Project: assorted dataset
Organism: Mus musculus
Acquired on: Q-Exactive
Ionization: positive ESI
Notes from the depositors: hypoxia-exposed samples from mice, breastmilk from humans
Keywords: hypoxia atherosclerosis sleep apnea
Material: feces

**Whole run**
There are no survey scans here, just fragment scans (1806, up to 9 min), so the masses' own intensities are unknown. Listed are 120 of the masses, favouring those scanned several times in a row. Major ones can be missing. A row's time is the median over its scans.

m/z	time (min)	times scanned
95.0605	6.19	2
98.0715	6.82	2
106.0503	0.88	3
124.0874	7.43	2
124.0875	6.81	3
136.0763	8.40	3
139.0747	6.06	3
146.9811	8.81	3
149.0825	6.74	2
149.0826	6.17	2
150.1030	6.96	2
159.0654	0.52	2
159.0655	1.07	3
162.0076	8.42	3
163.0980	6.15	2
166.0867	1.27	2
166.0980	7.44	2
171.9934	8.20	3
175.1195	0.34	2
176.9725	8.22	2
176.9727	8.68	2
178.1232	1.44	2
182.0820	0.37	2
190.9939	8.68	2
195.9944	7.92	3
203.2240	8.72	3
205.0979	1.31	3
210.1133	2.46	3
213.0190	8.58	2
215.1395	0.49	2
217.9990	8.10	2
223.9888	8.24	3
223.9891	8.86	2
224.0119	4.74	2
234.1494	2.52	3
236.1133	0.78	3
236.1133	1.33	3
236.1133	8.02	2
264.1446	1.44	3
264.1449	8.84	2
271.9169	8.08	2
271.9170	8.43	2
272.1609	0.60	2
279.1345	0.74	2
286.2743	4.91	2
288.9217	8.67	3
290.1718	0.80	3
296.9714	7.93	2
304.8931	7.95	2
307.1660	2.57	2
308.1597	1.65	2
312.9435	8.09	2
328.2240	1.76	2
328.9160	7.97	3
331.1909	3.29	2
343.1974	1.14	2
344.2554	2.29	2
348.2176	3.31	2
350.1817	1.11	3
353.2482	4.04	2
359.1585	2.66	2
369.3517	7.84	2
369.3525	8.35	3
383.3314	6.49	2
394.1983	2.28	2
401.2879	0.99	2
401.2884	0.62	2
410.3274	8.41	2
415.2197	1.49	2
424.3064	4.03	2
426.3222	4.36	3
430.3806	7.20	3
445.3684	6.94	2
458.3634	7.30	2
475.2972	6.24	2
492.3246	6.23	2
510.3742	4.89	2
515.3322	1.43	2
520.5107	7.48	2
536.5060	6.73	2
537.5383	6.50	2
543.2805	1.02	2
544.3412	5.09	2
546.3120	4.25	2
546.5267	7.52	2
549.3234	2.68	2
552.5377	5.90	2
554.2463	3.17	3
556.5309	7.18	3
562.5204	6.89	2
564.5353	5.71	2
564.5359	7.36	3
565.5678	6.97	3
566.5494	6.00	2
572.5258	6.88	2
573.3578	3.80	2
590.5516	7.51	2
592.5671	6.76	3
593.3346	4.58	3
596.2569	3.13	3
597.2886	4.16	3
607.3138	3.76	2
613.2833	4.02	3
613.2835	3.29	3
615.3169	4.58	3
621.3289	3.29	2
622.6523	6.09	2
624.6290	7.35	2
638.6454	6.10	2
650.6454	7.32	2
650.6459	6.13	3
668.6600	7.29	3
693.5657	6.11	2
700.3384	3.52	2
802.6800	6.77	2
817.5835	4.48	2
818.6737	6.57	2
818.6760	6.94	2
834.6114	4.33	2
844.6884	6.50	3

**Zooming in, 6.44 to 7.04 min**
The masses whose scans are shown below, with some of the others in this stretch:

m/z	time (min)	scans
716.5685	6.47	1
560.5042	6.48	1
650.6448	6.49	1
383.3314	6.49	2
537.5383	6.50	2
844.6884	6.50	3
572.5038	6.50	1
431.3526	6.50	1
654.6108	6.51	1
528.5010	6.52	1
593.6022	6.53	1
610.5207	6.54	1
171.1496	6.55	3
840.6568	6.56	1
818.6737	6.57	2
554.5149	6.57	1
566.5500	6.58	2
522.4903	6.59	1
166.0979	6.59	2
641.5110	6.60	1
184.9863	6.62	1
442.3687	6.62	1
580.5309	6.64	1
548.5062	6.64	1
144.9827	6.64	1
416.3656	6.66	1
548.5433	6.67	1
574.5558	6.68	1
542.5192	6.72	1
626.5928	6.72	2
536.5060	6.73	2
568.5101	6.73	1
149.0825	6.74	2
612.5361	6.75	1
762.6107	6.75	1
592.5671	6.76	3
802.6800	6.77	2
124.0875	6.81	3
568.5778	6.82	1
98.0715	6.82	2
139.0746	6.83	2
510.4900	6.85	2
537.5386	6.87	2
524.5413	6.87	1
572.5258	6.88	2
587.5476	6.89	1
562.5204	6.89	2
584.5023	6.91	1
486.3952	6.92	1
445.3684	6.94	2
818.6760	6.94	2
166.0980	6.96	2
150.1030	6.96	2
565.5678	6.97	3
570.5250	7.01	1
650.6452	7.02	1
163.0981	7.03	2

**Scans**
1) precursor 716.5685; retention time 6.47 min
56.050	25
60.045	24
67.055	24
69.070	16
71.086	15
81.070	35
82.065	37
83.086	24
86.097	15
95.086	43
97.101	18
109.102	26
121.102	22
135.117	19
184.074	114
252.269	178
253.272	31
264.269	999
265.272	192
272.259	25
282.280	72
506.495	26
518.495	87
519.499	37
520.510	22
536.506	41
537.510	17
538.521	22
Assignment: Likely the lipid HexCer 34:1;O3 (C40H77NO9, [M+H]+).
Peak formulas, by exact mass:
  95.086 C7H11+
  252.269 C17H34N+
  264.269 C18H34N+
  282.280 C18H36NO+
  518.495 C34H64NO2+
  536.506 C34H66NO3+

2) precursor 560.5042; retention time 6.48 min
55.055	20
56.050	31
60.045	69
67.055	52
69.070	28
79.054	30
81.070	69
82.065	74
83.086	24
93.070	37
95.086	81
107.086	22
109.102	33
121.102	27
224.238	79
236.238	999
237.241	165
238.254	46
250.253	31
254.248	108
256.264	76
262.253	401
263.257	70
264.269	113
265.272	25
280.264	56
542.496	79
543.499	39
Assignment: A weak lead: Cer 36:4;O2, C36H65NO3, [M+H]+.
Peak formulas, by exact mass:
  60.045 C2H6NO+
  67.055 C5H7+
  81.070 C6H9+
  82.065 C5H8N+
  95.086 C7H11+
  224.238 C15H30N+
  236.238 C16H30N+
  238.254 C16H32N+
  254.248 C16H32NO+
  256.264 C16H34NO+
  262.253 C18H32N+
  264.269 C18H34N+
  280.264 C18H34NO+
  542.496 C36H64NO2+

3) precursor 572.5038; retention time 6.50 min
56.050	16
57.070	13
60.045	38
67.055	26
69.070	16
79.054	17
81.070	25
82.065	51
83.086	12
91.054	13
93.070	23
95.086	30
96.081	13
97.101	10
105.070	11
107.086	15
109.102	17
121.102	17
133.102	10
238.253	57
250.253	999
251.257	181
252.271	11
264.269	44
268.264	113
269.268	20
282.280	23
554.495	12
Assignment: Best ion formula, uncertain: C37H66NO3+. This scan alone may not settle the call.
Peak formulas, by exact mass:
  82.065 C5H8N+
  238.253 C16H32N+
  250.253 C17H32N+
  264.269 C18H34N+
  268.264 C17H34NO+

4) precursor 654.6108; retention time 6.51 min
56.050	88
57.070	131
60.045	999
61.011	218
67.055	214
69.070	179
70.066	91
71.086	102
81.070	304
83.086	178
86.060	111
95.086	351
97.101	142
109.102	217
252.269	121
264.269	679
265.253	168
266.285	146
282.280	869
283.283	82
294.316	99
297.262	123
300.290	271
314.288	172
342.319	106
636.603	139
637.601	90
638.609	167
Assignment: Fragments with one fitting formula: 109.102 C8H13+, 97.101 C7H13+, 95.086 C7H11+, 86.060 C4H8NO+, 83.086 C6H11+, 81.070 C6H9+, 71.086 C5H11+, 70.066 C4H8N+, 69.070 C5H9+, 67.055 C5H7+, 60.045 C2H6NO+, 57.070 C4H9+, 56.050 C3H6N+. No confident formula. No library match.

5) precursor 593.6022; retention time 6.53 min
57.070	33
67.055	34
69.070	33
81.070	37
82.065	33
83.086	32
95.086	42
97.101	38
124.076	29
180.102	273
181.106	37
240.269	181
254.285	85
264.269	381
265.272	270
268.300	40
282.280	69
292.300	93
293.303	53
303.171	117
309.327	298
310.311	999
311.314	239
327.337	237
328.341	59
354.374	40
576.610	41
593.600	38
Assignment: Best ion formula, uncertain: C38H77N2O2+. This scan alone may not settle the call.
Structure candidates for C38H76N2O2 [M+H]+, most likely first:
  CCCCCCCCCCCCCCCCCC(=O)NCCNC(=O)CCCCCCCCCCCCCCCCC, p=40%
  something else, p=60%
Peak formulas, by exact mass:
  95.086 C7H11+
  240.269 C16H34N+
  254.285 C17H36N+
  264.269 C18H34N+
  282.280 C18H36NO+
  292.300 C20H38N+
  309.327 C20H41N2+
  310.311 C20H40NO+
  327.337 C20H43N2O+
  354.374 C23H48NO+
  593.600 C38H77N2O2+ precursor

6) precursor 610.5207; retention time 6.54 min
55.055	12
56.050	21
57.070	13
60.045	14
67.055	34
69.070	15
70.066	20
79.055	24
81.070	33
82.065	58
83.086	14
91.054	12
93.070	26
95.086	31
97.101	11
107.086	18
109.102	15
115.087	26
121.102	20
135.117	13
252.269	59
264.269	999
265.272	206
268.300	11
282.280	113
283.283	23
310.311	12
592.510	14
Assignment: Likely the lipid Cer 40:7;O2 (C40H67NO3, [M+H]+).
Peak formulas, by exact mass:
  82.065 C5H8N+
  252.269 C17H34N+
  264.269 C18H34N+
  282.280 C18H36NO+

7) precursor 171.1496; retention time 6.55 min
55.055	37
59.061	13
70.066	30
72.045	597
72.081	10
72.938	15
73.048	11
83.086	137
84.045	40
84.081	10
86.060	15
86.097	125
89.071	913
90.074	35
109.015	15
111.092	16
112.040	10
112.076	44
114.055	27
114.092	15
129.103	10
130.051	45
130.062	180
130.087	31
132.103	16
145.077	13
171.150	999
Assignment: C9H19N2O+; most likely C9H18N2O as [M+H]+. No structure assigned.
Structure candidates for C9H18N2O [M+H]+, most likely first:
  3-Cyclohexyl-1,1-dimethylurea, CN(C)C(=O)NC1CCCCC1, p=27%
  something else, p=73%
Peak formulas, by exact mass:
  55.055 C4H7+
  72.045 C3H6NO+
  83.086 C6H11+
  84.045 C4H6NO+
  86.097 C5H12N+
  89.071 C3H9N2O+
  112.076 C6H10NO+
  171.150 C9H19N2O+ precursor

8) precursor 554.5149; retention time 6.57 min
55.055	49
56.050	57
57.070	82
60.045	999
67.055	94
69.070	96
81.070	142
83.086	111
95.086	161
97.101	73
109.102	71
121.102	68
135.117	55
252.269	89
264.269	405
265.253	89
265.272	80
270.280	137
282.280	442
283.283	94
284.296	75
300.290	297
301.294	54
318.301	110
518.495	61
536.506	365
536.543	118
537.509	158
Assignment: A weak lead: Cer 34:1;O3, C34H67NO4, [M+H]+.
Peak formulas, by exact mass:
  55.055 C4H7+
  56.050 C3H6N+
  57.070 C4H9+
  60.045 C2H6NO+
  67.055 C5H7+
  69.070 C5H9+
  81.070 C6H9+
  83.086 C6H11+
  95.086 C7H11+
  97.101 C7H13+
  109.102 C8H13+
  121.102 C9H13+
  135.117 C10H15+
  252.269 C17H34N+
  264.269 C18H34N+
  265.253 C18H33O+
  270.280 C17H36NO+
  282.280 C18H36NO+
  284.296 C18H38NO+
  300.290 C18H38NO2+
  318.301 C18H40NO3+
  518.495 C34H64NO2+
  536.506 C34H66NO3+

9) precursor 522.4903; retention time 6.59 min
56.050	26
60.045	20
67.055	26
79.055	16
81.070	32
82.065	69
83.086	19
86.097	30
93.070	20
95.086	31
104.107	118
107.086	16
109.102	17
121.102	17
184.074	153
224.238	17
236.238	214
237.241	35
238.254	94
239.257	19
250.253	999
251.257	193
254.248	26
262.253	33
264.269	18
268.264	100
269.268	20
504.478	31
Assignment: A weak lead: Cer 33:2;O2, C33H63NO3, [M+H]+.
Peak formulas, by exact mass:
  82.065 C5H8N+
  104.107 C5H14NO+
  236.238 C16H30N+
  238.254 C16H32N+
  250.253 C17H32N+
  268.264 C17H34NO+

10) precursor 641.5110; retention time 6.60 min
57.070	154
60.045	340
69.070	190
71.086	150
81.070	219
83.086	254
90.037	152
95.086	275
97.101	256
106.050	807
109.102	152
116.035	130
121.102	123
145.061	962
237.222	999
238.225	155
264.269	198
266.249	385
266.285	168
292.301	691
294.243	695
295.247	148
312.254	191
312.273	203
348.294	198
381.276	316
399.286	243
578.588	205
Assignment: C36H69N2O7+; most likely C36H68N2O7 as [M+H]+. No structure assigned. Likely class: Carboxylic acids and derivatives.
Structure candidates for C36H68N2O7 [M+H]+, most likely first:
  CC(C)CCCCCCCCCCCC(=O)OC(CCCCCCCCCCC(C)C)CC(=O)NCC(=O)NC(CO)C(=O)O, p=10%
  Topostin D (D640), CCCCCCCCCCCCCC(CC(=O)NCC(=O)NC(CO)C(=O)O)OC(=O)CCCCCCCCCCCC(C)C, p=8%
  something else, p=82%
Peak formulas, by exact mass:
  57.070 C4H9+
  60.045 C2H6NO+
  69.070 C5H9+
  71.086 C5H11+
  81.070 C6H9+
  83.086 C6H11+
  95.086 C7H11+
  97.101 C7H13+
  106.050 C3H8NO3+
  109.102 C8H13+
  116.035 C4H6NO3+
  121.102 C9H13+
  145.061 C5H9N2O3+
  237.222 C16H29O+
  264.269 C18H34N+
  266.249 C17H32NO+
  266.285 C18H36N+
  292.301 C20H38N+
  294.243 C18H32NO2+
  312.254 C18H34NO3+
  381.276 C21H37N2O4+
  399.286 C21H39N2O5+

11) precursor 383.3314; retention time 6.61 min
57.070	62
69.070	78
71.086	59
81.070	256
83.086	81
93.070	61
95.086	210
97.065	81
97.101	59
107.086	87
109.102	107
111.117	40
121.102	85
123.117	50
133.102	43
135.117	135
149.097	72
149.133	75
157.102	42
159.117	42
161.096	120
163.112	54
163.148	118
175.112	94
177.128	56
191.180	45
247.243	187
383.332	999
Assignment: Likely CC(C)CCCC(C)C1CCC2C3=CC=C4CC(=O)CCC4(C)C3CCC21C (C27H42O, [M+H]+). Likely class: Steroids and steroid derivatives.
Structure candidates for C27H42O [M+H]+, most likely first:
  CC(C)CCCC(C)C1CCC2C3=CC=C4CC(=O)CCC4(C)C3CCC21C, p=73%
  something else, p=27%
Peak formulas, by exact mass:
  57.070 C4H9+ (piece *CC(C)C)
  69.070 C5H9+
  71.086 C5H11+ (piece *CCC(C)C)
  81.070 C6H9+
  83.086 C6H11+
  93.070 C7H9+
  95.086 C7H11+
  97.065 C6H9O+
  97.101 C7H13+
  107.086 C8H11+
  109.102 C8H13+
  111.117 C8H15+
  121.102 C9H13+
  123.117 C9H15+
  133.102 C10H13+
  135.117 C10H15+
  149.097 C10H13O+
  149.133 C11H17+
  157.102 C12H13+
  159.117 C12H15+
  161.096 C11H13O+
  163.112 C11H15O+
  163.148 C12H19+
  175.112 C12H15O+
  177.128 C12H17O+
  191.180 C14H23+
  247.243 C18H31+
  383.332 C27H43O+ precursor

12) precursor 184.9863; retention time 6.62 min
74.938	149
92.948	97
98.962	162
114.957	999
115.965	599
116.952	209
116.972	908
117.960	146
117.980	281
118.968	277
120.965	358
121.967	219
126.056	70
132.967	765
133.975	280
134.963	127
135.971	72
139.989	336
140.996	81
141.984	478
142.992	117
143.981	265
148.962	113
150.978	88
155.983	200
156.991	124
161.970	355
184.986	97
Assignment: Reads as inorganic or metal-containing ion.

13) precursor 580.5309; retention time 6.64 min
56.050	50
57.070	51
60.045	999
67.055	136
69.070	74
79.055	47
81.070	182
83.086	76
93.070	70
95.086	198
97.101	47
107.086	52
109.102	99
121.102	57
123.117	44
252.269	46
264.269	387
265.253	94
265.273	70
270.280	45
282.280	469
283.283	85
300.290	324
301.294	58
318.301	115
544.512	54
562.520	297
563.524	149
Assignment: A weak lead: Cer 36:2;O3, C36H69NO4, [M+H]+.
Peak formulas, by exact mass:
  56.050 C3H6N+
  57.070 C4H9+
  60.045 C2H6NO+
  67.055 C5H7+
  69.070 C5H9+
  79.055 C6H7+
  81.070 C6H9+
  83.086 C6H11+
  93.070 C7H9+
  95.086 C7H11+
  97.101 C7H13+
  107.086 C8H11+
  109.102 C8H13+
  121.102 C9H13+
  123.117 C9H15+
  252.269 C17H34N+
  264.269 C18H34N+
  265.253 C18H33O+
  270.280 C17H36NO+
  282.280 C18H36NO+
  300.290 C18H38NO2+
  318.301 C18H40NO3+
  544.512 C36H66NO2+
  562.520 C36H68NO3+

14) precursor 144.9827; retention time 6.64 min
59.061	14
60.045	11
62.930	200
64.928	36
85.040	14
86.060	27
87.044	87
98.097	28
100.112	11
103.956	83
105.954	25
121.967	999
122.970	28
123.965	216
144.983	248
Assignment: Reads as inorganic or metal-containing ion.

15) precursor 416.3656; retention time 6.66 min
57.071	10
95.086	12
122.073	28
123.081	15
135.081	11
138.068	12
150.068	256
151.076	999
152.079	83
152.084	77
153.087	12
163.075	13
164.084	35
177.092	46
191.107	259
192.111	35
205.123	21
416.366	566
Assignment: Formula candidates: C24H51NO2P+, score 0.17. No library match.

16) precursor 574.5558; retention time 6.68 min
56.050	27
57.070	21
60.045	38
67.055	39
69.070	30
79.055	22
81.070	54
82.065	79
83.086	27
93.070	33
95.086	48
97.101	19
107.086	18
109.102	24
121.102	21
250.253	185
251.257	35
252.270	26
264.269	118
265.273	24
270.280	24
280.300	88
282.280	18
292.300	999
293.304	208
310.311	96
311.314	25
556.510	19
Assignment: A weak lead: Cer 38:2;O2, C38H73NO3, [M+H-H2O]+.
Peak formulas, by exact mass:
  81.070 C6H9+
  82.065 C5H8N+
  95.086 C7H11+
  250.253 C17H32N+
  264.269 C18H34N+
  280.300 C19H38N+
  292.300 C20H38N+
  310.311 C20H40NO+

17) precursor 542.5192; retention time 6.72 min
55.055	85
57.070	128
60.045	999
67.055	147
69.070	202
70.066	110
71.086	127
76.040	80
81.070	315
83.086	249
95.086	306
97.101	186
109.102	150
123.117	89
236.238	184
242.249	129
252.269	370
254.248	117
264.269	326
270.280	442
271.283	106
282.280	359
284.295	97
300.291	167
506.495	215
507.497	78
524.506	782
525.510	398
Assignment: Fragments with one fitting formula: 123.117 C9H15+, 109.102 C8H13+, 97.101 C7H13+, 95.086 C7H11+, 83.086 C6H11+, 81.070 C6H9+, 76.040 C2H6NO2+, 71.086 C5H11+, 70.066 C4H8N+, 69.070 C5H9+, 67.055 C5H7+, 60.045 C2H6NO+, 57.070 C4H9+, 55.055 C4H7+. No confident formula. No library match.

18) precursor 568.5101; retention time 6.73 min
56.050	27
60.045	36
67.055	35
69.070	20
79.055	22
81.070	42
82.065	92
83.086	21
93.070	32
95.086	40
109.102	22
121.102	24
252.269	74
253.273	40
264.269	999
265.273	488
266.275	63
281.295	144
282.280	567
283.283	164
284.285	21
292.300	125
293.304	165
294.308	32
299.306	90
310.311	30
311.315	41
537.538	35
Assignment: Likely the lipid Cer 38:5;O2 (C38H67NO3, [M+H-H2O]+).
Peak formulas, by exact mass:
  81.070 C6H9+
  82.065 C5H8N+
  95.086 C7H11+
  252.269 C17H34N+
  264.269 C18H34N+
  282.280 C18H36NO+
  292.300 C20H38N+

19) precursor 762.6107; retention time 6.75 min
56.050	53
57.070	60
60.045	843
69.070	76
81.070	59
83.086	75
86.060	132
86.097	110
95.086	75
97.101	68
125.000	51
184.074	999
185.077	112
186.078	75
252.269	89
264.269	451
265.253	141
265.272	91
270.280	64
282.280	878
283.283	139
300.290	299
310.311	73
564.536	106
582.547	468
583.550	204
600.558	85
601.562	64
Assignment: Neutral losses: C6H12O6 to 582.547. Fragments with one fitting formula: 97.101 C7H13+, 95.086 C7H11+, 86.097 C5H12N+, 86.060 C4H8NO+, 83.086 C6H11+, 81.070 C6H9+, 69.070 C5H9+, 60.045 C2H6NO+, 57.070 C4H9+, 56.050 C3H6N+. No confident formula. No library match.

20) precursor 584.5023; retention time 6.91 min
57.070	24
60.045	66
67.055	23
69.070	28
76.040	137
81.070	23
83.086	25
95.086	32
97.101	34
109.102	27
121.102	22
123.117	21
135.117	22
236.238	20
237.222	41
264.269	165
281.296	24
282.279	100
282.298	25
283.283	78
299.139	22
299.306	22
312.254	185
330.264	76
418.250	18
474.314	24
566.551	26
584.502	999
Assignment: Best ion formula, uncertain: C36H67NNaO3+. Another ion of the same compound would help confirm this.
Peak formulas, by exact mass:
  57.070 C4H9+
  60.045 C2H6NO+
  67.055 C5H7+
  69.070 C5H9+
  76.040 C2H6NO2+
  81.070 C6H9+
  83.086 C6H11+
  95.086 C7H11+
  97.101 C7H13+
  109.102 C8H13+
  121.102 C9H13+
  123.117 C9H15+
  135.117 C10H15+
  236.238 C16H30N+
  237.222 C16H29O+
  264.269 C18H34N+
  282.279 C18H36NO+
  312.254 C18H34NO3+
  584.502 C36H67NNaO3+ precursor

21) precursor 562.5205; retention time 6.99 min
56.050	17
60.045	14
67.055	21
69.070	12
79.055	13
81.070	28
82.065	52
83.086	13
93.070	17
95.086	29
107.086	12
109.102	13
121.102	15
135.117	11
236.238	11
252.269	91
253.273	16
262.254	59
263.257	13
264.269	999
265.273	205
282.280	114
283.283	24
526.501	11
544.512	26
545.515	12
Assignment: Level 3: Cer 18:1;O2/18:2 | C36H67NO3 | [M+H]+.
Peak formulas, by exact mass:
  82.065 C5H8N+
  252.269 C17H34N+
  262.254 C18H32N+
  264.269 C18H34N+
  282.280 C18H36NO+

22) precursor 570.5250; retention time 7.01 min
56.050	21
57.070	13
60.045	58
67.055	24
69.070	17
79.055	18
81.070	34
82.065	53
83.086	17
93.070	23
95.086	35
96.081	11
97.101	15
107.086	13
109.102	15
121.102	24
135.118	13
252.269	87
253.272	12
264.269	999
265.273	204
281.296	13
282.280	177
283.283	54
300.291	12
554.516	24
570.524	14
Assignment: A weak lead: Cer 38:4;O2, C38H69NO3, [M+H-H2O]+.
Peak formulas, by exact mass:
  60.045 C2H6NO+
  82.065 C5H8N+
  252.269 C17H34N+
  264.269 C18H34N+
  282.280 C18H36NO+
  570.524 C38H68NO2+ precursor

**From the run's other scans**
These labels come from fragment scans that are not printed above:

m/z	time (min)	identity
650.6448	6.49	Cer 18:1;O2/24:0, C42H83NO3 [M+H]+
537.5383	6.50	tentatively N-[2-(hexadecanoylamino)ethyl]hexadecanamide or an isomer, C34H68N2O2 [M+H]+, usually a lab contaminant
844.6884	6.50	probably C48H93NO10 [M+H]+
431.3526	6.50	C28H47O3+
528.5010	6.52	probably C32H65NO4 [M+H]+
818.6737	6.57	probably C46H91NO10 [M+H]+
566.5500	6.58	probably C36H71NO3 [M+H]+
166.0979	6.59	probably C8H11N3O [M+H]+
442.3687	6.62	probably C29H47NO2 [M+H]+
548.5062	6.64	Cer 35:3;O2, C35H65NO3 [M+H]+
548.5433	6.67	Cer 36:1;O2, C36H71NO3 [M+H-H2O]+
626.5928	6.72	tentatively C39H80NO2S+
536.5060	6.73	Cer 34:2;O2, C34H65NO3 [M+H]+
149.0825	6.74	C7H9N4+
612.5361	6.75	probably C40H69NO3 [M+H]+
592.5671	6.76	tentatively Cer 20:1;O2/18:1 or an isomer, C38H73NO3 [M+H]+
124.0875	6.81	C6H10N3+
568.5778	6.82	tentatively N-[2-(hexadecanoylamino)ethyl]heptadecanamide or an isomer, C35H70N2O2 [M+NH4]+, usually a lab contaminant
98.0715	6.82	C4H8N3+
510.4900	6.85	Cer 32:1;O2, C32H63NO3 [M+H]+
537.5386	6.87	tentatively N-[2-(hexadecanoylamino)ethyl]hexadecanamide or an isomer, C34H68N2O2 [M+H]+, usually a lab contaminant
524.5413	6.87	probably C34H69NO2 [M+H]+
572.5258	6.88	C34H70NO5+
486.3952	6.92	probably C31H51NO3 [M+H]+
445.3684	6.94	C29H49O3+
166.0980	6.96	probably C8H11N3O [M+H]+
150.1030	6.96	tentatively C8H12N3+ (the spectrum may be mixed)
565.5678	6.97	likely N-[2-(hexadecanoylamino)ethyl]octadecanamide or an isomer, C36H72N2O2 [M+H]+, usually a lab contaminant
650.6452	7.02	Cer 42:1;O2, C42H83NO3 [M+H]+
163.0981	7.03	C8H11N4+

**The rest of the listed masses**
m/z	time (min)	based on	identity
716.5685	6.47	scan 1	likely HexCer 34:1;O3, C40H77NO9 [M+H]+
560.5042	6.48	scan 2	tentatively Cer 36:4;O2, C36H65NO3 [M+H]+
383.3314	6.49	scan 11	likely CC(C)CCCC(C)C1CCC2C3=CC=C4CC(=O)CCC4(C)C3CCC21C, C27H42O [M+H]+
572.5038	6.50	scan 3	tentatively C37H66NO3+
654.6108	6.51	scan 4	unlabelled
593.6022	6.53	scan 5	tentatively C38H77N2O2+
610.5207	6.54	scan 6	likely Cer 40:7;O2, C40H67NO3 [M+H]+
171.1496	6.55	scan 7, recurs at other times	probably C9H18N2O [M+H]+ (perhaps background, or a peak's tail)
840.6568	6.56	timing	probably [M+Na]+ of the molecule that gives 818.6737 (C46H91NO10)
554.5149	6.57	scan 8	tentatively Cer 34:1;O3, C34H67NO4 [M+H]+
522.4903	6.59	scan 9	tentatively Cer 33:2;O2, C33H63NO3 [M+H]+
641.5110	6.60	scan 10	probably C36H68N2O7 [M+H]+
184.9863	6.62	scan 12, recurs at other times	probably an inorganic or metal-containing ion (perhaps background, or a peak's tail)
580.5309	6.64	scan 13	tentatively Cer 36:2;O3, C36H69NO4 [M+H]+
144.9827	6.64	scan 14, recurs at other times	probably an inorganic or metal-containing ion (perhaps background, or a peak's tail)
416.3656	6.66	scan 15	unlabelled
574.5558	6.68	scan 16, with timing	probably [M+H-H2O]+ of the molecule that gives 592.5671 (tentatively Cer 20:1;O2/18:1 or an isomer)
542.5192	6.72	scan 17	unlabelled
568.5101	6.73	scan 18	likely Cer 38:5;O2, C38H67NO3 [M+H-H2O]+
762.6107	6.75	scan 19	unlabelled
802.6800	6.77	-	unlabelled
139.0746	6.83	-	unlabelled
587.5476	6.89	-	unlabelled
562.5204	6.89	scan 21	Cer 18:1;O2/18:2, C36H67NO3 [M+H]+
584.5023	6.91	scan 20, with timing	probably [M+Na]+ of the molecule that gives 562.5204 (Cer 18:1;O2/18:2)
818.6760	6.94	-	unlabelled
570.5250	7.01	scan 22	tentatively Cer 38:4;O2, C38H69NO3 [M+H-H2O]+

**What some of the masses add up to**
- At 6.57 min, 2 masses probably come from one molecule, C46H91NO10: 818.6737 [M+H]+ and 840.6568 [M+Na]+.
- At 6.76 min, 2 masses probably come from one molecule, tentatively Cer 20:1;O2/18:1 or an isomer (C38H73NO3): 592.5671 [M+H]+ and 574.5558 [M+H-H2O]+.
- At 6.89 min, 2 masses probably come from one molecule, Cer 18:1;O2/18:2 (C36H67NO3): 562.5204 [M+H]+ and 584.5023 [M+Na]+.